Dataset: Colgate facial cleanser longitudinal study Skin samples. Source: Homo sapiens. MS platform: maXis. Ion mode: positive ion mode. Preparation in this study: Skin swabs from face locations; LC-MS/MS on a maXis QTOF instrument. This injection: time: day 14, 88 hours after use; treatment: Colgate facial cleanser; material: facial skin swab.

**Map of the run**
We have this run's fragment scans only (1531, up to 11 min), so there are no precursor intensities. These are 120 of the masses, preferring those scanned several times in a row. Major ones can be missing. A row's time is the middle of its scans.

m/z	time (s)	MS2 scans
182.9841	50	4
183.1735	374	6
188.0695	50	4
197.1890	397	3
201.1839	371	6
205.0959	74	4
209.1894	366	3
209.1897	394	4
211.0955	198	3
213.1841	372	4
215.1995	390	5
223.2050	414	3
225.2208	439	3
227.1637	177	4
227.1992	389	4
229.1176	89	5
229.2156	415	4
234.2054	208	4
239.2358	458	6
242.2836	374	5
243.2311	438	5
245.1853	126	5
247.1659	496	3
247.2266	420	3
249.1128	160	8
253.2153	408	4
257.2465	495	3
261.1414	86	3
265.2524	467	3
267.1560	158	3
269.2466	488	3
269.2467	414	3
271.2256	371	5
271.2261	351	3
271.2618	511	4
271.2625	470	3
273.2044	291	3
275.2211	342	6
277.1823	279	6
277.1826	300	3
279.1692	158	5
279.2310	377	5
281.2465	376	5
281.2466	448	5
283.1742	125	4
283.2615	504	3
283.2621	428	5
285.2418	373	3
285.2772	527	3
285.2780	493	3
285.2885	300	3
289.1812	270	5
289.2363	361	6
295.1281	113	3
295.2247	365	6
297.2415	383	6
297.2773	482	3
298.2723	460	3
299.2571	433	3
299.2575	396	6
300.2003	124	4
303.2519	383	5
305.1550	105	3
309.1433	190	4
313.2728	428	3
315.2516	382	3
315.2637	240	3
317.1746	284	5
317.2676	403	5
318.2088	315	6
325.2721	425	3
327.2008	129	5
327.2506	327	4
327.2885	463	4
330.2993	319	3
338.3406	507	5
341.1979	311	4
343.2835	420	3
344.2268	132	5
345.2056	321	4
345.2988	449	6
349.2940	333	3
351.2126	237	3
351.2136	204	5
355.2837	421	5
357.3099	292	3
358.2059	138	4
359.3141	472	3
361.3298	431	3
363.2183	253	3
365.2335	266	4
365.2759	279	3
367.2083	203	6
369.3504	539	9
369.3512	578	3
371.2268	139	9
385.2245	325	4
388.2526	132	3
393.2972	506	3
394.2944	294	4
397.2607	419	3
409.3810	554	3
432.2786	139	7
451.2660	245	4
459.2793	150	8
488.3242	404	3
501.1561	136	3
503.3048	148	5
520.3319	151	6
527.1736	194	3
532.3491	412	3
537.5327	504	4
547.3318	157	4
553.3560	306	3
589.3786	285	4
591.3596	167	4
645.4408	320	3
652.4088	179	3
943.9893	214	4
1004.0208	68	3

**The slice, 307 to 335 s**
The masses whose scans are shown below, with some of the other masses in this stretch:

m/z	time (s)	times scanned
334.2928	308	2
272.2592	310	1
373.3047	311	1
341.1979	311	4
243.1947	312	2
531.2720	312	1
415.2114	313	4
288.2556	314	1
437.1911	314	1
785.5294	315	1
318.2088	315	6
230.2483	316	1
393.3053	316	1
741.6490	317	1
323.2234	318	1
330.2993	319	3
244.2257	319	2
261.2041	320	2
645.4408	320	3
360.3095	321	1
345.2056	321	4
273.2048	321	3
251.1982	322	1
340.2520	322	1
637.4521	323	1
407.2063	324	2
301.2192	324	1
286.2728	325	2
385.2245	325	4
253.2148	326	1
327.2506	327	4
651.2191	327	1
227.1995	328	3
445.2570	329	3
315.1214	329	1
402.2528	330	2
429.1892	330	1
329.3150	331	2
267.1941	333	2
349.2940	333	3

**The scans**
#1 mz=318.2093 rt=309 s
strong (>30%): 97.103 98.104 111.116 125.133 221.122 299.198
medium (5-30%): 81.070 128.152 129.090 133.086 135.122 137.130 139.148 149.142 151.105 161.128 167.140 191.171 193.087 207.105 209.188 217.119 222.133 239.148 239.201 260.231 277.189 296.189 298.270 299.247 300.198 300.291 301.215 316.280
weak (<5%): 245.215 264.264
Tentative composition C16H32NO3S+.

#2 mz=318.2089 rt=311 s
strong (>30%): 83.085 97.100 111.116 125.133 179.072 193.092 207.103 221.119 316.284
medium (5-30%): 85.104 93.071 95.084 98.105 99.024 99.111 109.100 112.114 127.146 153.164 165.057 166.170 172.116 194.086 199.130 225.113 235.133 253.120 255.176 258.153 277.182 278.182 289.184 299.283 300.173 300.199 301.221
Likely formula C16H31NO3S ([M+H]+, ion C16H32NO3S+). Confidence 0.70.
Peak formulas, by exact mass: 83.085 C6H11+; 93.071 C7H9+; 95.084 C7H11+; 97.100 C7H13+; 109.100 C8H13+; 111.116 C8H15+; 125.133 C9H17+; 127.146 C9H19+; 153.164 C11H21+; 165.057 C6H13O3S+; 179.072 C7H15O3S+; 207.103 C9H19O3S+; 221.119 C10H21O3S+ (loss of C6H11N); 255.176 C15H27OS+ (loss of CH5NO2); 258.153 C13H24NO2S+ (loss of C3H8O); 277.182 C14H29O3S+ (loss of C2H3N); 289.184 C15H29O3S+ (loss of CH3N); 300.199 C16H30NO2S+ (loss of H2O)

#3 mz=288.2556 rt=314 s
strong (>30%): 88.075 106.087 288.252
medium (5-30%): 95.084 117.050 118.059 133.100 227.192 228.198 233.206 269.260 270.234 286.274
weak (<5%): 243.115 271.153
Small ions: 106.087 C4H12NO2+, 88.075 C4H10NO+.

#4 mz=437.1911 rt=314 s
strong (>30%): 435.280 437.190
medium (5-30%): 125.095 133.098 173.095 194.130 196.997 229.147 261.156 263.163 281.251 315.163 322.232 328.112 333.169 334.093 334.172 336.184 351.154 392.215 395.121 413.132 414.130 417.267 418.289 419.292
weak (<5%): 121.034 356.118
Tentative composition C24H30NaO6+. This scan alone may not settle the call.

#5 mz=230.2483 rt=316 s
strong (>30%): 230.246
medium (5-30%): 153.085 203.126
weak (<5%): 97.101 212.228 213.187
Tentative composition C14H32NO+. This scan alone may not settle the call.

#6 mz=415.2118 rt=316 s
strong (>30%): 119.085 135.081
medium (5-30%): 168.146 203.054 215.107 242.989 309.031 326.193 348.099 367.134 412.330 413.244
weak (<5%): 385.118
Tentatively Dimethyldibenzylidene sorbitol, Cc1ccc(C2OC3COC(c4ccc(C)c(C)c4)OC3C(C(O)CO)O2)cc1C or a related isomer (C24H30O6, [M+H]+). Confidence 0.53.
Peak formulas, by exact mass: 119.085 C9H11+; 135.081 C9H11O+; 203.054 C8H11O6+; 215.107 C14H15O2+
Possible structures (probability): Dimethyldibenzylidene sorbitol, Cc1ccc(C2OC3COC(c4ccc(C)c(C)c4)OC3C(C(O)CO)O2)cc1C as [M+H]+ 0.38; CCc1ccc(C2OC3COC(c4ccc(CC)cc4)OC3C(C(O)CO)O2)cc1 as [M+H]+ 0.12; Schizandrin, COc1cc2c(c(OC)c1OC)-c1c(cc(OC)c(OC)c1OC)CC(C)(O)C(C)C2 as [M+H-H2O]+ 0.04; none of these 0.46

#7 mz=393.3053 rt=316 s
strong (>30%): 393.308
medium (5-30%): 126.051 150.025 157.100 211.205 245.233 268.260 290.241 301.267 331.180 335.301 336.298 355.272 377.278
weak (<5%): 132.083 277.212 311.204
Tentatively Myristamidopropyl betaine, CCCCCCCCCCCCCC(=O)NCCC[N+](C)(C)CC(=O)[O-] or a related isomer (C21H42N2O3, [M+Na]+). This scan alone may not settle the call. Confidence 0.70.
Peak formulas, by exact mass: 126.051 C4H9NNaO2+; 157.100 C12H13+; 211.205 C14H27O+; 277.212 C16H30NaO2+; 335.301 C19H40N2NaO+ (loss of C2H2O2); 377.278 C20H38N2NaO3+ (loss of CH4); 393.308 C21H42N2NaO3+ precursor

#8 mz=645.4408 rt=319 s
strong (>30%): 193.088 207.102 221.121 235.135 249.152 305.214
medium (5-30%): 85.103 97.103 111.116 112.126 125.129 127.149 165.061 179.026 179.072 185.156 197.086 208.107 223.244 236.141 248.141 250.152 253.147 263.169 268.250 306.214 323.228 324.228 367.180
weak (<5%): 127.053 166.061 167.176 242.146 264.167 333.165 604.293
Ion formula C32H69O8S2+; adduct and structure open. Confidence 0.95.
Peak formulas, by exact mass: 111.116 C8H15+; 127.053 C10H7+; 179.072 C7H15O3S+; 193.088 C8H17O3S+; 207.102 C12H15O3+; 221.121 C10H21O3S+; 235.135 C11H23O3S+; 249.152 C12H25O3S+; 253.147 C11H25O4S+; 305.214 C16H33O3S+

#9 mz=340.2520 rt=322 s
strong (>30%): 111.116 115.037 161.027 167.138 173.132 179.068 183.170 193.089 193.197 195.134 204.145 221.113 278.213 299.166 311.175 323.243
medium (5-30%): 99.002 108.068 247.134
Small ions: 111.116 C8H15+.

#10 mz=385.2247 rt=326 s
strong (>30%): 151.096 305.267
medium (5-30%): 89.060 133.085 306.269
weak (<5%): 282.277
Tentatively 2-[2-(2-undecoxyethoxy)ethoxy]ethyl hydrogen sulfate, CCCCCCCCCCCOCCOCCOCCOS(=O)(=O)O or a related isomer (C17H36O7S, [M+H]+). Confidence 0.62. Likely class: Organic sulfuric acids and derivatives.
Peak formulas, by exact mass: 89.060 C4H9O2+; 133.085 C6H13O3+; 151.096 C6H15O4+; 305.267 C17H37O4+ (loss of SO3)

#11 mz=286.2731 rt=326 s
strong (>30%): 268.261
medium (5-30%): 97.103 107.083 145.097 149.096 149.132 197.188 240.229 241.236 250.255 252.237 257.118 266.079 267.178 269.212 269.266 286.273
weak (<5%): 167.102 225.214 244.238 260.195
Likely formula C17H35NO2 ([M+H]+, ion C17H36NO2+). Confidence 0.94.
Peak formulas, by exact mass: 149.132 C11H17+; 197.188 C13H25O+ (loss of C4H11NO); 240.229 C15H30NO+ (loss of C2H6O); 268.261 C17H34NO+ (loss of H2O); 286.273 C17H36NO2+ precursor

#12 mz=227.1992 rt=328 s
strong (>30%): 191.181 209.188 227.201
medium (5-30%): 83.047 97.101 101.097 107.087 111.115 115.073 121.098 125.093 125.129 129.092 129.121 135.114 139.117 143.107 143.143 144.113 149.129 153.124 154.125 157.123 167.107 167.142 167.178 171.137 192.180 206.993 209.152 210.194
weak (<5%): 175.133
Ion formula C14H27O2+; adduct and structure open. This scan alone may not settle the call.

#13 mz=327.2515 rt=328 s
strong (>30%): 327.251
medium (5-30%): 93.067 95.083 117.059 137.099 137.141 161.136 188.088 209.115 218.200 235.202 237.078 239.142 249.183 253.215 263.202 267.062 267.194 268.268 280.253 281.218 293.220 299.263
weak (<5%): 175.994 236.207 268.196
Ion formula C17H36NaO4+; adduct and structure open. Another ion of the same compound would help confirm this.

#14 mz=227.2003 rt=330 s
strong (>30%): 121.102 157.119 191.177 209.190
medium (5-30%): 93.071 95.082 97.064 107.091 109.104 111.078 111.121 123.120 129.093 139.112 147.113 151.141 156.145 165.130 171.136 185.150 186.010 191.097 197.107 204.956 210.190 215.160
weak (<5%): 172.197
Likely formula C14H26O2 ([M+H]+, ion C14H27O2+). Confidence 0.95.
Peak formulas, by exact mass: 93.071 C7H9+; 97.064 C6H9O+; 121.102 C9H13+; 139.112 C9H15O+ (loss of C5H12O); 171.136 C10H19O2+ (loss of C4H8); 191.177 C14H23+ (loss of 2 H2O); 209.190 C14H25O+ (loss of H2O)
Possible structures for C14H26O2 [M+H]+ (probability): delta-Tetradecalactone, CCCCCCCCCC1CCCC(=O)O1 0.24; none of these 0.76

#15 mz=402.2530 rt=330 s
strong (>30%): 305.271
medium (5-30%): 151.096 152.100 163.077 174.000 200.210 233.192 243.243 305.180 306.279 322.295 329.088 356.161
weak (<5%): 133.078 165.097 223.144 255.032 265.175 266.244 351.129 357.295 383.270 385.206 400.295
Appears at about the same time as scan 10, and together they fit one molecule, C17H36O7S, as [M+H]+ there and [M+NH4]+ here. That would make the ion C17H40NO7S+.

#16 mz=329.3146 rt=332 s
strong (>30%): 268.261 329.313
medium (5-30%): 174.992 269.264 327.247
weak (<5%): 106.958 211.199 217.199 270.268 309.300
Ion formula C19H41N2O2+; adduct and structure open. This scan alone may not settle the call. Confidence 0.91.
Peak formulas, by exact mass: 268.261 C17H34NO+ (loss of C2H7NO); 329.313 C19H41N2O2+ precursor
Possible structures for C19H40N2O2 [M+H]+ (probability): N,N-dimethyl-3-(tetradecanoylamino)propan-1-amine oxide, CCCCCCCCCCCCCC(=O)NCCC[N+](C)(C)[O-] 0.25; none of these 0.75

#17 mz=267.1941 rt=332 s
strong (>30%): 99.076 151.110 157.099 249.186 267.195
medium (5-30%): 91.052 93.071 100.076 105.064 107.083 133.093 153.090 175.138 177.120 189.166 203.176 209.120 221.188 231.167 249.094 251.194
Tentative composition C16H27O3+.

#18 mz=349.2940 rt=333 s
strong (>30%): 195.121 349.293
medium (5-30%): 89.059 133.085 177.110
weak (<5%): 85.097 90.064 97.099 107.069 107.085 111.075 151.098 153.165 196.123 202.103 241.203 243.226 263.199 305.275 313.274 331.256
Likely formula C19H40O5 ([M+H]+, ion C19H41O5+). This scan alone may not settle the call. Confidence 0.88.
Peak formulas, by exact mass: 195.121 C8H19O5+; 349.293 C19H41O5+ precursor
Possible structures for C19H40O5 [M+H]+ (probability): 2-[2-[2-(2-undecoxyethoxy)ethoxy]ethoxy]ethanol, CCCCCCCCCCCOCCOCCOCCOCCO 0.31; 2-[2-[2-[2-(2-methyldecoxy)ethoxy]ethoxy]ethoxy]ethanol, CCCCCCCCC(C)COCCOCCOCCOCCO 0.03; none of these 0.66

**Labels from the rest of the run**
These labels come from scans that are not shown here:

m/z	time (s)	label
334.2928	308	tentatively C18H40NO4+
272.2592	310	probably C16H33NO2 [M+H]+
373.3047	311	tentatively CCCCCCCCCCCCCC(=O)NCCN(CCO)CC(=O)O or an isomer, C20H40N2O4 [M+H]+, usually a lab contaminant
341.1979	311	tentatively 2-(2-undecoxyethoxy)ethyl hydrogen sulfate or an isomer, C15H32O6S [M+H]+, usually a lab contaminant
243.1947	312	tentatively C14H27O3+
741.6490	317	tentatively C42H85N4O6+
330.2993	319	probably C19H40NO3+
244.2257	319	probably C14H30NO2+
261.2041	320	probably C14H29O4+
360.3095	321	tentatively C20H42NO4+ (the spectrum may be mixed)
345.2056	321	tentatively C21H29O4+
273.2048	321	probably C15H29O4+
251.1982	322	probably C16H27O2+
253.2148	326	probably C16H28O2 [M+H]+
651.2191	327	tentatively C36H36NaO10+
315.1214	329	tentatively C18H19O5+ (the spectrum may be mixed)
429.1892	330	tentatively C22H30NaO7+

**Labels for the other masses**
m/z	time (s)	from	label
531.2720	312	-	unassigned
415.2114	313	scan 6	tentatively Dimethyldibenzylidene sorbitol or an isomer, C24H30O6 [M+H]+
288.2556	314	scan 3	unassigned
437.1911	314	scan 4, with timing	probably [M+Na]+ of the molecule that gives 415.2114 (tentatively Dimethyldibenzylidene sorbitol or an isomer)
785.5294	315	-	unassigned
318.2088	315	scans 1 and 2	probably C16H31NO3S [M+H]+
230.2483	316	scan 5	tentatively C14H32NO+
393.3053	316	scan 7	tentatively Myristamidopropyl betaine or an isomer, C21H42N2O3 [M+Na]+, usually a lab contaminant
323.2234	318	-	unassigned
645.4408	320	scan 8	C32H69O8S2+
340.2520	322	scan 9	unassigned
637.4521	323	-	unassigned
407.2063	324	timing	probably [M+Na]+ of the molecule that gives 385.2245 (C17H36O7S), usually a lab contaminant
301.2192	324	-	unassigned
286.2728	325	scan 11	probably C17H35NO2 [M+H]+
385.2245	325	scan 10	tentatively 2-[2-(2-undecoxyethoxy)ethoxy]ethyl hydrogen sulfate or an isomer, C17H36O7S [M+H]+, usually a lab contaminant
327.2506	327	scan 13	probably C17H36NaO4+
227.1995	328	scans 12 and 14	probably C14H26O2 [M+H]+
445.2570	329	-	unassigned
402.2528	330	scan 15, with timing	probably [M+NH4]+ of the molecule that gives 385.2245 (C17H36O7S), usually a lab contaminant
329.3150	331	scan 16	probably C19H41N2O2+
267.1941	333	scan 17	tentatively C16H27O3+
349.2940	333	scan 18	probably C19H40O5 [M+H]+

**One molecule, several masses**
- At 313 s, 2 masses probably come from one molecule, tentatively Dimethyldibenzylidene sorbitol or an isomer (C24H30O6): 415.2114 [M+H]+ and 437.1911 [M+Na]+.
- At 325 s, 3 masses probably come from one molecule, tentatively 2-[2-(2-undecoxyethoxy)ethoxy]ethyl hydrogen sulfate or an isomer (C17H36O7S), usually a lab contaminant: 385.2245 [M+H]+, 407.2063 [M+Na]+ and 402.2528 [M+NH4]+.